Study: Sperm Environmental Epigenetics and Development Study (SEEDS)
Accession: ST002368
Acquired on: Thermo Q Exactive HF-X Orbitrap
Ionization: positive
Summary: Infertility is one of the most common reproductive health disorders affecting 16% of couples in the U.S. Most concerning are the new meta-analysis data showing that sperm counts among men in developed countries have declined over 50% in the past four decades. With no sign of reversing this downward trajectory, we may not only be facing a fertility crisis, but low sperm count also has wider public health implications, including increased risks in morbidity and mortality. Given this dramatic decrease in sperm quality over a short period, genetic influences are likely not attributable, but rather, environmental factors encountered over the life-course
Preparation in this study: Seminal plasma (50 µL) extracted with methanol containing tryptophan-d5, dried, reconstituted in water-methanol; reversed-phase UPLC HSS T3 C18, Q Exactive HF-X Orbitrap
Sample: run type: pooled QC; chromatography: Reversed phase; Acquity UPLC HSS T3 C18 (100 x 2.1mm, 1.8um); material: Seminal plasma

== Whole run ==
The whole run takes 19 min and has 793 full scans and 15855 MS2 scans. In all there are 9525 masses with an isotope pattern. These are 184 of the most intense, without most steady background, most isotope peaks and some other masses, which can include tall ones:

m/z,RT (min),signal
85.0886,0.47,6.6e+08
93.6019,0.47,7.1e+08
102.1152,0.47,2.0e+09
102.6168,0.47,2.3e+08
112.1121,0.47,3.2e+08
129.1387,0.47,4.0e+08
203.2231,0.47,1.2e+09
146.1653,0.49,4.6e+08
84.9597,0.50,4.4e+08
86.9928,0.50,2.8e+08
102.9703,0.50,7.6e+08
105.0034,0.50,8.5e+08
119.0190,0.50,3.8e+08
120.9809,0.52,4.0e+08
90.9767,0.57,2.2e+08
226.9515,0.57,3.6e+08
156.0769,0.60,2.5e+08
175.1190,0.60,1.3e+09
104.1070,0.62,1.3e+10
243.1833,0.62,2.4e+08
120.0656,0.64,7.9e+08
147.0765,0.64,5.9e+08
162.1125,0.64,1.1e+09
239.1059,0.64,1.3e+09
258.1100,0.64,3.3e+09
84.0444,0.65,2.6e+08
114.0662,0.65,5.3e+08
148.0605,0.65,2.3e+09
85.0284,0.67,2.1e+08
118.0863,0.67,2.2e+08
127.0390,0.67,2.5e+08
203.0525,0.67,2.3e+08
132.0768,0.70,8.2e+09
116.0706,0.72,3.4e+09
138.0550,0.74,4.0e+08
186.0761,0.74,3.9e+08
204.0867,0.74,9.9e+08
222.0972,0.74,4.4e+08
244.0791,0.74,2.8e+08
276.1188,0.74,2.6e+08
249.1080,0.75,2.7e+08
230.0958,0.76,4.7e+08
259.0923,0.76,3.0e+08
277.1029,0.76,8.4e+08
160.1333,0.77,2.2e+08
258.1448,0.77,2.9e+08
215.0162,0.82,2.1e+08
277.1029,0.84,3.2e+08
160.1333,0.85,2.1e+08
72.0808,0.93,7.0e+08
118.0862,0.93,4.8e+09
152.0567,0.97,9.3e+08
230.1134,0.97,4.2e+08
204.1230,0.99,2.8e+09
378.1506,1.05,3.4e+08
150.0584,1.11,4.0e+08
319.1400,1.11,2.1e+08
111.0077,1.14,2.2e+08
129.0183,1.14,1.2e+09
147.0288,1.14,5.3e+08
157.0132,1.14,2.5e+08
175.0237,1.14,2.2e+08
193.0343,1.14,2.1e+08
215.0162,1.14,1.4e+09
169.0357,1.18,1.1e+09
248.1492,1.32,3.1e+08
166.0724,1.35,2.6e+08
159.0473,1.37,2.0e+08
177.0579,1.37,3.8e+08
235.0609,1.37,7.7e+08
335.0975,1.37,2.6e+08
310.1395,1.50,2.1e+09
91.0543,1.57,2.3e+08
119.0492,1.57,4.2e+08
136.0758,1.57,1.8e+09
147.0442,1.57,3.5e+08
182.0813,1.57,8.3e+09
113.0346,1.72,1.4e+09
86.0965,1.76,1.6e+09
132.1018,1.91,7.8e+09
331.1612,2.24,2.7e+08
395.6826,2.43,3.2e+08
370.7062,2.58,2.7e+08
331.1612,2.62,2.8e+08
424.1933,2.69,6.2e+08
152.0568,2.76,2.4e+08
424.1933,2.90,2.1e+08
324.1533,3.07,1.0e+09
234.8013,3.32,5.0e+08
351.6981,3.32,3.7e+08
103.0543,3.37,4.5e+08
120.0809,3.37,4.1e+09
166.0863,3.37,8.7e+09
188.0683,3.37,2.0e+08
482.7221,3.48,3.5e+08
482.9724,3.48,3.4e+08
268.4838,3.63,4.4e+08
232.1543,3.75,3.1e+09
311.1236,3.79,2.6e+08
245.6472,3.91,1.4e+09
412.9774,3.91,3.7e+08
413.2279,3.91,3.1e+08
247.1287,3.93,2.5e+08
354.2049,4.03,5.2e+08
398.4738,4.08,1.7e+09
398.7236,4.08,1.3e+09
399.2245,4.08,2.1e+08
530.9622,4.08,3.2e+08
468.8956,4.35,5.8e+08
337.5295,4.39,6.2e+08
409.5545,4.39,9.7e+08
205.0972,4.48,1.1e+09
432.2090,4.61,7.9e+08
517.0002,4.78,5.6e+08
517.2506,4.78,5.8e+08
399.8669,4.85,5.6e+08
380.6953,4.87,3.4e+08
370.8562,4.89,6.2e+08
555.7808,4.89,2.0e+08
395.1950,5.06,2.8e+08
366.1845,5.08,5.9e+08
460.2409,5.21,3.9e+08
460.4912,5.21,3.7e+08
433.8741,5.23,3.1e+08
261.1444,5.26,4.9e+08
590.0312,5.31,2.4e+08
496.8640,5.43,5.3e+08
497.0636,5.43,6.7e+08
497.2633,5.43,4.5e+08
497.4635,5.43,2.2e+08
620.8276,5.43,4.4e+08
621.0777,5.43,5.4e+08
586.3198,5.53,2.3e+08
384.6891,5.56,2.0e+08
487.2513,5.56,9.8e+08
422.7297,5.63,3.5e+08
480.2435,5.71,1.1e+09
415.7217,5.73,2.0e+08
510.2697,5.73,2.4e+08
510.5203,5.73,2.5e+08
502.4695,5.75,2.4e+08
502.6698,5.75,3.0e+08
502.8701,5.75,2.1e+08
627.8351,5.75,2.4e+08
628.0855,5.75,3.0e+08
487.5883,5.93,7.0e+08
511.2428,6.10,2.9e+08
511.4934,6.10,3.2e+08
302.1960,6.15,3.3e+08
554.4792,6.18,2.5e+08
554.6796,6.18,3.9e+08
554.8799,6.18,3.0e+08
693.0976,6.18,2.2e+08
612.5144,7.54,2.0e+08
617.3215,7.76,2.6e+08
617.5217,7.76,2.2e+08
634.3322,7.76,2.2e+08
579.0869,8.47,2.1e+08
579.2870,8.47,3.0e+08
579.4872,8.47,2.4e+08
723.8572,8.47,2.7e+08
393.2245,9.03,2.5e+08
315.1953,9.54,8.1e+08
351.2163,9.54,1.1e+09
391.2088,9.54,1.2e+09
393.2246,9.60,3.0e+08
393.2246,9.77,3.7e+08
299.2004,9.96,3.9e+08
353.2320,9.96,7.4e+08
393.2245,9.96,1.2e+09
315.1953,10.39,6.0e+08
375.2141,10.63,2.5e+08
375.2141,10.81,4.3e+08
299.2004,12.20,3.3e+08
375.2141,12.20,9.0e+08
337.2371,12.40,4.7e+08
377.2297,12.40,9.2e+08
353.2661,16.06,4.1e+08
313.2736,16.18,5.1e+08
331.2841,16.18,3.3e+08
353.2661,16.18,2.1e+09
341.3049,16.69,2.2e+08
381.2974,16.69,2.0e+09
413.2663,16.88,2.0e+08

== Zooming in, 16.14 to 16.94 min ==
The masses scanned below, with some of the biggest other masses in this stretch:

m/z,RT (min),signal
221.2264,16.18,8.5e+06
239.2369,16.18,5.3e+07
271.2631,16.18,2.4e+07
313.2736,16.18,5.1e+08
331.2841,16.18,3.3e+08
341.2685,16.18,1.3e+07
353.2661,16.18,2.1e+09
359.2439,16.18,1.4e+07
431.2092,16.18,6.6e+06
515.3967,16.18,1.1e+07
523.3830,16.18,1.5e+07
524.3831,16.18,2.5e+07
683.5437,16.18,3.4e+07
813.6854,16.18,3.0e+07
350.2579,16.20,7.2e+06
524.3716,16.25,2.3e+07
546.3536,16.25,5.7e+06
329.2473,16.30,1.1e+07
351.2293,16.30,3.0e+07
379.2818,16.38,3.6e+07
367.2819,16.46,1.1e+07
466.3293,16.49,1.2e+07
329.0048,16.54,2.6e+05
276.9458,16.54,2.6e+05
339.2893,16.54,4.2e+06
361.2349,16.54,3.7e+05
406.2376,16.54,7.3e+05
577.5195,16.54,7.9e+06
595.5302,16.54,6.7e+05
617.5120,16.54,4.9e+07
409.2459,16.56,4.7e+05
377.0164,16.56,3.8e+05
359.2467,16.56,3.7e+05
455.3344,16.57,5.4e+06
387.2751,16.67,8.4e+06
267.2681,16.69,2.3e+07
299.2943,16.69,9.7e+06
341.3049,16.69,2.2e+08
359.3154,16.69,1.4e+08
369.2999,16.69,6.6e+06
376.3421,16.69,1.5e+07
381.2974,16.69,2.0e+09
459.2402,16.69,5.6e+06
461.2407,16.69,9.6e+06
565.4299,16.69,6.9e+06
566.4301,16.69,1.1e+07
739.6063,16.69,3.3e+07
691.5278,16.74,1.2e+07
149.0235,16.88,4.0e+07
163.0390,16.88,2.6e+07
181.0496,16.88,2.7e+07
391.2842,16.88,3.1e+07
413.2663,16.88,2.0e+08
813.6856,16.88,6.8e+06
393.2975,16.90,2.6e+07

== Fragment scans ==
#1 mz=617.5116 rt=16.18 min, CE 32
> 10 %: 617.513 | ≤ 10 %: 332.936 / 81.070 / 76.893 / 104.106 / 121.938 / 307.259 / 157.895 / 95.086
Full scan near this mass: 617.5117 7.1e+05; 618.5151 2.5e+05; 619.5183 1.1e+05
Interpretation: Tentative composition C37H70NaO5+. This scan alone may not settle the call.

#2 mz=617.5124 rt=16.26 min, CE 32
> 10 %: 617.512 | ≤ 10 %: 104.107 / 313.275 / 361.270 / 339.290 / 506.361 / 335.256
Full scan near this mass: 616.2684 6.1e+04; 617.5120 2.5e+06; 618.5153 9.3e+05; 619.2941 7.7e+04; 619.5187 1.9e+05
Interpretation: Tentative composition C37H70NaO5+. This scan alone may not settle the call.

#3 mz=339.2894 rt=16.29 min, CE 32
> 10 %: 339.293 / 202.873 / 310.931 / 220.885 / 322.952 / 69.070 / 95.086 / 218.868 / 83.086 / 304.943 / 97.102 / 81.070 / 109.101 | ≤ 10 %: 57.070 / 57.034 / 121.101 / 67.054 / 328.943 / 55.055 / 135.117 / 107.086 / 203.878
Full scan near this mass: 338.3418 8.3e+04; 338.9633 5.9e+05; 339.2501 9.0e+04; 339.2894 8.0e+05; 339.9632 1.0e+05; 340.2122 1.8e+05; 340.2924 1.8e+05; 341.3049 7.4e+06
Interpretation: Comes out with scan 2, whose fragments include this mass, so it may be a piece broken off in the ion source. From this scan alone: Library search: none. No confident formula. Small ions: 135.117 C10H15+, 121.101 C9H13+, 109.101 C8H13+, 97.102 C7H13+, 95.086 C7H11+, 83.086 C6H11+, 81.070 C6H9+, 69.070 C5H9+, 67.054 C5H7+, 57.070 C4H9+, 57.034 C3H5O+, 55.055 C4H7+.

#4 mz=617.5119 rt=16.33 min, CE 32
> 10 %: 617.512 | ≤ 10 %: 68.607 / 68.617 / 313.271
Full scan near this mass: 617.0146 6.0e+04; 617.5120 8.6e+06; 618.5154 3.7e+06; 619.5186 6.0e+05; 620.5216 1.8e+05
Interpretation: Ion formula C37H70NaO5+; adduct and structure open. This scan alone may not settle the call.

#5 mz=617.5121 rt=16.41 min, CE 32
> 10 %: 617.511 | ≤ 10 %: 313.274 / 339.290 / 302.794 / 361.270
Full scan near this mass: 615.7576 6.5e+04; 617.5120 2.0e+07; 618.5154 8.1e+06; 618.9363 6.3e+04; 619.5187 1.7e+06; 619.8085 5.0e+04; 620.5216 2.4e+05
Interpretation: C37H70NaO5+; most likely C37H70O5 as [M+Na]+. No structure assigned.
Annotated peaks:
- 313.274 = C19H37O3+
- 339.290 = C21H39O3+
- 617.511 = C37H70NaO5+ (precursor)

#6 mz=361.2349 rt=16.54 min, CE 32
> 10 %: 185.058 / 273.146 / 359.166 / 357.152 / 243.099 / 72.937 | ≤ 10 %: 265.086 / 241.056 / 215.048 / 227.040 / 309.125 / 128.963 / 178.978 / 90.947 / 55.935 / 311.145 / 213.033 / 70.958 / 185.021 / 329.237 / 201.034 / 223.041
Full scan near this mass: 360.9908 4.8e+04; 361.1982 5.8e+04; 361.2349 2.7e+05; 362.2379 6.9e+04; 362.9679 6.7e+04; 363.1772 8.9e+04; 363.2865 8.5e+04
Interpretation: Tentative composition C20H34NaO4+. This scan alone may not settle the call.
Chance of each structure for C20H34O4 [M+Na]+:
- aphidicolin, CC1(CO)C(O)CCC2(C)C1CCC1CC3CC12CCC3(O)CO, p=0.11
- none of these, p=0.89
Annotated peaks:
- 273.146 = C15H22NaO3+ (loss of C5H12O)

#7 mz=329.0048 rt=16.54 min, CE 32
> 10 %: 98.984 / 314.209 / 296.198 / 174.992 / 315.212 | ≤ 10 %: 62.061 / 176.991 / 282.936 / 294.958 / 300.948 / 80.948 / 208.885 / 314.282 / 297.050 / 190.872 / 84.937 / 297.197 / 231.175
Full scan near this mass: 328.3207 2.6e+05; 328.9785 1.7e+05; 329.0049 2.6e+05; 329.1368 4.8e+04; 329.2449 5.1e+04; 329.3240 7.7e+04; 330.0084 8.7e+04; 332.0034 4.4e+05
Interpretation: Reads as inorganic or metal-containing ion. This scan alone may not settle the call. The spectrum may be mixed.

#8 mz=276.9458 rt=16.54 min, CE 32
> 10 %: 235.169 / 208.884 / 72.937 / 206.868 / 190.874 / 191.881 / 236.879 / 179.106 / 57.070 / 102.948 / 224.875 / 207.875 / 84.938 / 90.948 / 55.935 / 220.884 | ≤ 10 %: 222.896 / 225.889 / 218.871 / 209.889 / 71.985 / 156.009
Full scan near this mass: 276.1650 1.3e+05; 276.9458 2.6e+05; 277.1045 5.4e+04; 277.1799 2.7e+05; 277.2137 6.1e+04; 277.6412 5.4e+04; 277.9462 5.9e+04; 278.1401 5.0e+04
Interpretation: Reads as inorganic or metal-containing ion. The spectrum may be mixed.

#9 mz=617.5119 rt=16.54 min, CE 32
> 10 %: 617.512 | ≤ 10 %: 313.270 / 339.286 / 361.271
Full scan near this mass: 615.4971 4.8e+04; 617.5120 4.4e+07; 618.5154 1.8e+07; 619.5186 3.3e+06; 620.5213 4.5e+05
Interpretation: Ion formula C37H70NaO5+; adduct and structure open.

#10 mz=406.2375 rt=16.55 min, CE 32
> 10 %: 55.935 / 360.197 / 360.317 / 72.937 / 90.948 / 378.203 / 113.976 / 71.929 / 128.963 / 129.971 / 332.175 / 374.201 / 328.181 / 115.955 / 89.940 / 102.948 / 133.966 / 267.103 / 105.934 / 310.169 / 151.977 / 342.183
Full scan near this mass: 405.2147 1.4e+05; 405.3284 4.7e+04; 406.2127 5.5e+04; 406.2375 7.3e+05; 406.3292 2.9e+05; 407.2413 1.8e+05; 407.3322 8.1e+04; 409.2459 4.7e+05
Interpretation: Probably not a sample metabolite as such: iron adduct ion, FeC18H39N4ONa+.

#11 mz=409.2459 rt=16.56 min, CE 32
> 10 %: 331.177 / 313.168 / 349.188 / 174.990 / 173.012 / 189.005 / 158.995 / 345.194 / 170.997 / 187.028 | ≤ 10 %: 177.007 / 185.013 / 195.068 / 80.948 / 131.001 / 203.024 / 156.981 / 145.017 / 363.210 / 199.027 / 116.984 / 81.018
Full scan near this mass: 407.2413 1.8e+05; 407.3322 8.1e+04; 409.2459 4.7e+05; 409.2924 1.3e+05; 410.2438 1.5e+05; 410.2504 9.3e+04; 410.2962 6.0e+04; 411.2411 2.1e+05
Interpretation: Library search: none. Formula candidates: C19H38ClN2O5+ 0.29.

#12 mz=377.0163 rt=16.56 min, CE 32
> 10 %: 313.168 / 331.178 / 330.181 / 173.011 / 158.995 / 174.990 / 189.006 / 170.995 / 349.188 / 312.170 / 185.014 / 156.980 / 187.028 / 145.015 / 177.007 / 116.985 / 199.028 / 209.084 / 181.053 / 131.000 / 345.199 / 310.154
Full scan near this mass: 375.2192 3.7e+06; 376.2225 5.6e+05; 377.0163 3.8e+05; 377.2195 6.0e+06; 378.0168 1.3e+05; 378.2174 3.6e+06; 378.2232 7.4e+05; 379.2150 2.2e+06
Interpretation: Reads as inorganic or metal-containing ion. This scan alone may not settle the call. The spectrum may be mixed.

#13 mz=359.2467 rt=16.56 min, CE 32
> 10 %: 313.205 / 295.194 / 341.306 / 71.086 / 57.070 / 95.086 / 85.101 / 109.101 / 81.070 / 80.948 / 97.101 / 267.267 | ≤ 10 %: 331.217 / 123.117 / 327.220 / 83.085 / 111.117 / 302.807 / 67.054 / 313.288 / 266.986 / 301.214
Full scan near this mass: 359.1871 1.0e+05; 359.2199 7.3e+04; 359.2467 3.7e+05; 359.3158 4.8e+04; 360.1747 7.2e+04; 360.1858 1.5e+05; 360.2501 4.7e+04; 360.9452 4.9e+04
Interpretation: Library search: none. No confident formula. Precursor loses C2H6O to 313.205. Small ions: 123.117 C9H15+, 111.117 C8H15+, 109.101 C8H13+, 97.101 C7H13+, 95.086 C7H11+, 85.101 C6H13+, 83.085 C6H11+, 81.070 C6H9+, 71.086 C5H11+, 57.070 C4H9+.

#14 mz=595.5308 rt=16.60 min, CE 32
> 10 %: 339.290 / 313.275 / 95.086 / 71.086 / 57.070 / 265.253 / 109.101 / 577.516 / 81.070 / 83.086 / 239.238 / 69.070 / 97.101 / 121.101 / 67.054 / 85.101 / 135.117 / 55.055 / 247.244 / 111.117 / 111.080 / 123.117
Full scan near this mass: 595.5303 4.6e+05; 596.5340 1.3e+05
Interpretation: Comes out with scan 5, and together they fit one molecule, C37H70O5, as [M+Na]+ there and [M+H]+ here. The ion is then C37H71O5+.
Annotated peaks:
- 55.055 = C4H7+
- 57.070 = C4H9+
- 67.054 = C5H7+
- 69.070 = C5H9+
- 71.086 = C5H11+
- 81.070 = C6H9+
- 83.086 = C6H11+
- 85.101 = C6H13+
- 95.086 = C7H11+
- 97.101 = C7H13+
- 109.101 = C8H13+
- 111.080 = C7H11O+
- 111.117 = C8H15+
- 121.101 = C9H13+
- 123.117 = C9H15+
- 135.117 = C10H15+
- 265.253 = C18H33O+
- 339.290 = C21H39O3+

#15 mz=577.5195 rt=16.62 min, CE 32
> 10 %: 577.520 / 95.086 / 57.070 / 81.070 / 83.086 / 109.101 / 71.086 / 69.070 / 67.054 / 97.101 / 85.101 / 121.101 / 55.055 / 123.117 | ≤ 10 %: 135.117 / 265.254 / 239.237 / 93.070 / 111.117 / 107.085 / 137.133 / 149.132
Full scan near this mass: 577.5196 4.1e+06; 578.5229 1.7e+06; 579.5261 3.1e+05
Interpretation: Ion formula C37H69O4+; adduct and structure open. Class: Glycerolipids.
Annotated peaks:
- 55.055 = C4H7+
- 57.070 = C4H9+
- 67.054 = C5H7+
- 69.070 = C5H9+
- 71.086 = C5H11+
- 81.070 = C6H9+
- 83.086 = C6H11+
- 85.101 = C6H13+
- 93.070 = C7H9+
- 95.086 = C7H11+
- 97.101 = C7H13+
- 107.085 = C8H11+
- 109.101 = C8H13+
- 111.117 = C8H15+
- 121.101 = C9H13+
- 123.117 = C9H15+
- 135.117 = C10H15+
- 137.133 = C10H17+
- 149.132 = C11H17+
- 239.237 = C16H31O+
- 577.520 = C37H69O4+ (precursor)

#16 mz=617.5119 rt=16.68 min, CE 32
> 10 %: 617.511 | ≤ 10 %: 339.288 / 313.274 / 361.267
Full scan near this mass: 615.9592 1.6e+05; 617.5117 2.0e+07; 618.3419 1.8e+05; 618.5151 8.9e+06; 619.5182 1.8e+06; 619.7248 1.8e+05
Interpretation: Tentative composition C37H70NaO5+.
Annotated peaks:
- 313.274 = C19H37O3+
- 339.288 = C19H40NaO3+
- 617.511 = C37H70NaO5+ (precursor)

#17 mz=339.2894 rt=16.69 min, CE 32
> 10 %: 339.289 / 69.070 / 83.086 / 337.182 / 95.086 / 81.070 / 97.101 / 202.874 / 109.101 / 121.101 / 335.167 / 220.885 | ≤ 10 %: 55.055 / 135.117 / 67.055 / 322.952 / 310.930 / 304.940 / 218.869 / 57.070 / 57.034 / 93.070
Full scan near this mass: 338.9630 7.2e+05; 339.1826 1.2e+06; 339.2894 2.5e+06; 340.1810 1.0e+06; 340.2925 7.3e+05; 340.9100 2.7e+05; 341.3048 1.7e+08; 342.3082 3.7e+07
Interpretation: This mass peaks at the same time as that of scan 5, whose fragments include this mass, so it may be a piece formed before the scan. Without that clue: Ion formula C21H39O3+; adduct and structure open. Possibly formed in the source.
Annotated peaks:
- 55.055 = C4H7+
- 57.034 = C3H5O+
- 57.070 = C4H9+
- 67.055 = C5H7+
- 69.070 = C5H9+
- 81.070 = C6H9+
- 83.086 = C6H11+
- 93.070 = C7H9+
- 95.086 = C7H11+
- 97.101 = C7H13+
- 109.101 = C8H13+
- 121.101 = C9H13+
- 135.117 = C10H15+
- 339.289 = C21H39O3+ (precursor)

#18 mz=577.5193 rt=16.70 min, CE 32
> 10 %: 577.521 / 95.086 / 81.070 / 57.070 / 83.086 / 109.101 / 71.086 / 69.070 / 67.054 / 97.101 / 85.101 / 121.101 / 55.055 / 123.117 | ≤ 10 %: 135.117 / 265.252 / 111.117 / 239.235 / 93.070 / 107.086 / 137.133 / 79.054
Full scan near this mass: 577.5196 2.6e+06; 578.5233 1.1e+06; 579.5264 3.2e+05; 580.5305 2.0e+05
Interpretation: Ion formula C37H69O4+; adduct and structure open. Class: Glycerolipids.
Annotated peaks:
- 55.055 = C4H7+
- 57.070 = C4H9+
- 67.054 = C5H7+
- 69.070 = C5H9+
- 71.086 = C5H11+
- 79.054 = C6H7+
- 81.070 = C6H9+
- 83.086 = C6H11+
- 85.101 = C6H13+
- 93.070 = C7H9+
- 95.086 = C7H11+
- 97.101 = C7H13+
- 107.086 = C8H11+
- 109.101 = C8H13+
- 111.117 = C8H15+
- 121.101 = C9H13+
- 123.117 = C9H15+
- 135.117 = C10H15+
- 137.133 = C10H17+
- 577.521 = C37H69O4+ (precursor)

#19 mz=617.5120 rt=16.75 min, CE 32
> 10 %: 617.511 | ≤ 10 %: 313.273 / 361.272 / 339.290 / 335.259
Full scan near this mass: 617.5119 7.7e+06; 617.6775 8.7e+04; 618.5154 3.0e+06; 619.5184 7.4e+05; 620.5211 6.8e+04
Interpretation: Tentative composition C37H70NaO5+.
Annotated peaks:
- 313.273 = C19H37O3+
- 335.259 = C21H35O3+
- 339.290 = C21H39O3+
- 361.272 = C21H38NaO3+
- 617.511 = C37H70NaO5+ (precursor)

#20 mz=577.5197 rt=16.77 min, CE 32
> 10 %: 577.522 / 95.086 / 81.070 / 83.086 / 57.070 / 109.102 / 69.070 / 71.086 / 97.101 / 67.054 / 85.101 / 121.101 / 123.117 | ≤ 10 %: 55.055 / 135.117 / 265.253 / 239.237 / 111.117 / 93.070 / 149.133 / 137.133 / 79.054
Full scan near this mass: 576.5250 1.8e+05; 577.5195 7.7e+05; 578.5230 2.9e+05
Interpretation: Ion formula C37H69O4+; adduct and structure open.
Annotated peaks:
- 55.055 = C4H7+
- 57.070 = C4H9+
- 67.054 = C5H7+
- 69.070 = C5H9+
- 71.086 = C5H11+
- 79.054 = C6H7+
- 81.070 = C6H9+
- 83.086 = C6H11+
- 85.101 = C6H13+
- 93.070 = C7H9+
- 95.086 = C7H11+
- 97.101 = C7H13+
- 109.102 = C8H13+
- 111.117 = C8H15+
- 121.101 = C9H13+
- 123.117 = C9H15+
- 135.117 = C10H15+
- 137.133 = C10H17+
- 149.133 = C11H17+
- 239.237 = C16H31O+
- 265.253 = C18H33O+
- 577.522 = C37H69O4+ (precursor)

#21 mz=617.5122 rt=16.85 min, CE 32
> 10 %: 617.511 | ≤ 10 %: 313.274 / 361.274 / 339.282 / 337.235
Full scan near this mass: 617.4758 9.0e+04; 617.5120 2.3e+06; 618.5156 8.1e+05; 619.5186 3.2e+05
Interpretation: Tentative composition C37H70NaO5+.
Annotated peaks:
- 313.274 = C19H37O3+
- 337.235 = C18H34NaO4+
- 617.511 = C37H70NaO5+ (precursor)

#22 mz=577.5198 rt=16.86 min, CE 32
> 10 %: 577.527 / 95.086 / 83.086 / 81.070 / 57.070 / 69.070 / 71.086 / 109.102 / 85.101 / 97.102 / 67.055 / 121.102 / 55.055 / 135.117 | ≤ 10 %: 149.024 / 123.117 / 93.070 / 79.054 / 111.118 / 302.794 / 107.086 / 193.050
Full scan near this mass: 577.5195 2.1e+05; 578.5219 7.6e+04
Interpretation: C37H70O5, seen as [M+H-H2O]+: DG 34:1.
Annotated peaks:
- 55.055 = C4H7+
- 57.070 = C4H9+
- 67.055 = C5H7+
- 69.070 = C5H9+
- 71.086 = C5H11+
- 79.054 = C6H7+
- 81.070 = C6H9+
- 83.086 = C6H11+
- 85.101 = C6H13+
- 93.070 = C7H9+
- 95.086 = C7H11+
- 97.102 = C7H13+
- 107.086 = C8H11+
- 109.102 = C8H13+
- 121.102 = C9H13+
- 123.117 = C9H15+
- 135.117 = C10H15+

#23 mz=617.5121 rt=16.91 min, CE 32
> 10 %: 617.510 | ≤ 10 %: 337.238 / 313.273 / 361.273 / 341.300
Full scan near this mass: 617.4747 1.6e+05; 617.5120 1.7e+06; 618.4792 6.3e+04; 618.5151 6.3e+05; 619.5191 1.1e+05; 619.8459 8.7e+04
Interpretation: Tentative composition C37H70NaO5+.
Annotated peaks:
- 337.238 = C20H33O4+
- 361.273 = C21H38NaO3+
- 617.510 = C37H70NaO5+ (precursor)

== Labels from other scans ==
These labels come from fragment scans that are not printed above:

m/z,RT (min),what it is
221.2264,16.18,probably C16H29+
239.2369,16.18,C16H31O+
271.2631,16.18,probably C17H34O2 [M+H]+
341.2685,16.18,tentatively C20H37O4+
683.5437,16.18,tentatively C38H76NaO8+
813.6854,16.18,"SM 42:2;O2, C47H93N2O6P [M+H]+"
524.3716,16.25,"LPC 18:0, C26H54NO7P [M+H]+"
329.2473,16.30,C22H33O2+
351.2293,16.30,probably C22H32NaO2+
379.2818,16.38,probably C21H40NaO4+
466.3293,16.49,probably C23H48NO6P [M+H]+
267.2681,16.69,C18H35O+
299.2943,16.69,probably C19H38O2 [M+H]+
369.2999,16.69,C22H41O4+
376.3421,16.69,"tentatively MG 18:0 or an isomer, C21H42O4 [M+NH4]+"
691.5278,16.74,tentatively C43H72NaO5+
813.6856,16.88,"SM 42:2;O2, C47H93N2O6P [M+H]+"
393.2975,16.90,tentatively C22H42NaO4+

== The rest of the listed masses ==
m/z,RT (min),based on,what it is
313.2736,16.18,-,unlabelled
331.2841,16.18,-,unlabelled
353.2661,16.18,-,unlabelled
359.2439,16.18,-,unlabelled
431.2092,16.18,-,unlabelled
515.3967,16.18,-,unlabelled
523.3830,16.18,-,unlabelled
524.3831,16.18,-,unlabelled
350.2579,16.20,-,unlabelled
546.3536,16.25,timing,probably [M+Na]+ of the molecule that gives 524.3716 (LPC 18:0)
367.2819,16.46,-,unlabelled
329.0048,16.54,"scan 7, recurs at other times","probably an inorganic or metal-containing ion (perhaps background, or a peak's tail)"
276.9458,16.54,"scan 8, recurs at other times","probably an inorganic or metal-containing ion (perhaps background, or a peak's tail)"
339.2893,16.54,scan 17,C21H39O3+
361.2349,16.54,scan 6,tentatively C20H34NaO4+
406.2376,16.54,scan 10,probably an iron adduct ion
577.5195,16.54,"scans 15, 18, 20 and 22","putatively DG 34:1, C37H70O5 [M+H-H2O]+"
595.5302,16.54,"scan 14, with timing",probably [M+H]+ of the molecule that gives 577.5195 (putatively DG 34:1)
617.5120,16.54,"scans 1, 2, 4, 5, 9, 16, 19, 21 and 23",probably C37H70O5 [M+Na]+
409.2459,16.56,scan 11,unlabelled
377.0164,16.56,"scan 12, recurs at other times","probably an inorganic or metal-containing ion (perhaps background, or a peak's tail)"
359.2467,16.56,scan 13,unlabelled
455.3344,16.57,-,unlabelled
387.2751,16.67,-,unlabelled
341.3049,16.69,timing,probably [M+H-H2O]+ of the molecule that gives 376.3421 (tentatively MG 18:0 or an isomer)
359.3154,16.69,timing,probably [M+H]+ of the molecule that gives 376.3421 (tentatively MG 18:0 or an isomer)
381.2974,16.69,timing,probably [M+Na]+ of the molecule that gives 376.3421 (tentatively MG 18:0 or an isomer)
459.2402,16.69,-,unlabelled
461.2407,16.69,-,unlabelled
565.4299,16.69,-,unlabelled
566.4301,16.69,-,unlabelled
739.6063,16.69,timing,probably [2M+Na]+ of the molecule that gives 376.3421 (tentatively MG 18:0 or an isomer)
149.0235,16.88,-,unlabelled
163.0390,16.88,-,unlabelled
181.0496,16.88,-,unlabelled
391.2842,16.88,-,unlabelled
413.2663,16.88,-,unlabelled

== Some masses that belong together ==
- At 16.25 min, 2 masses probably come from one molecule, LPC 18:0 (C26H54NO7P): 524.3716 [M+H]+ and 546.3536 [M+Na]+.
- At 16.54 min, 2 masses probably come from one molecule, putatively DG 34:1 (C37H70O5): 577.5195 [M+H-H2O]+ and 595.5302 [M+H]+.
- At 16.69 min, 5 masses probably come from one molecule, tentatively MG 18:0 or an isomer (C21H42O4): 376.3421 [M+NH4]+, 359.3154 [M+H]+, 381.2974 [M+Na]+, 341.3049 [M+H-H2O]+ and 739.6063 [2M+Na]+.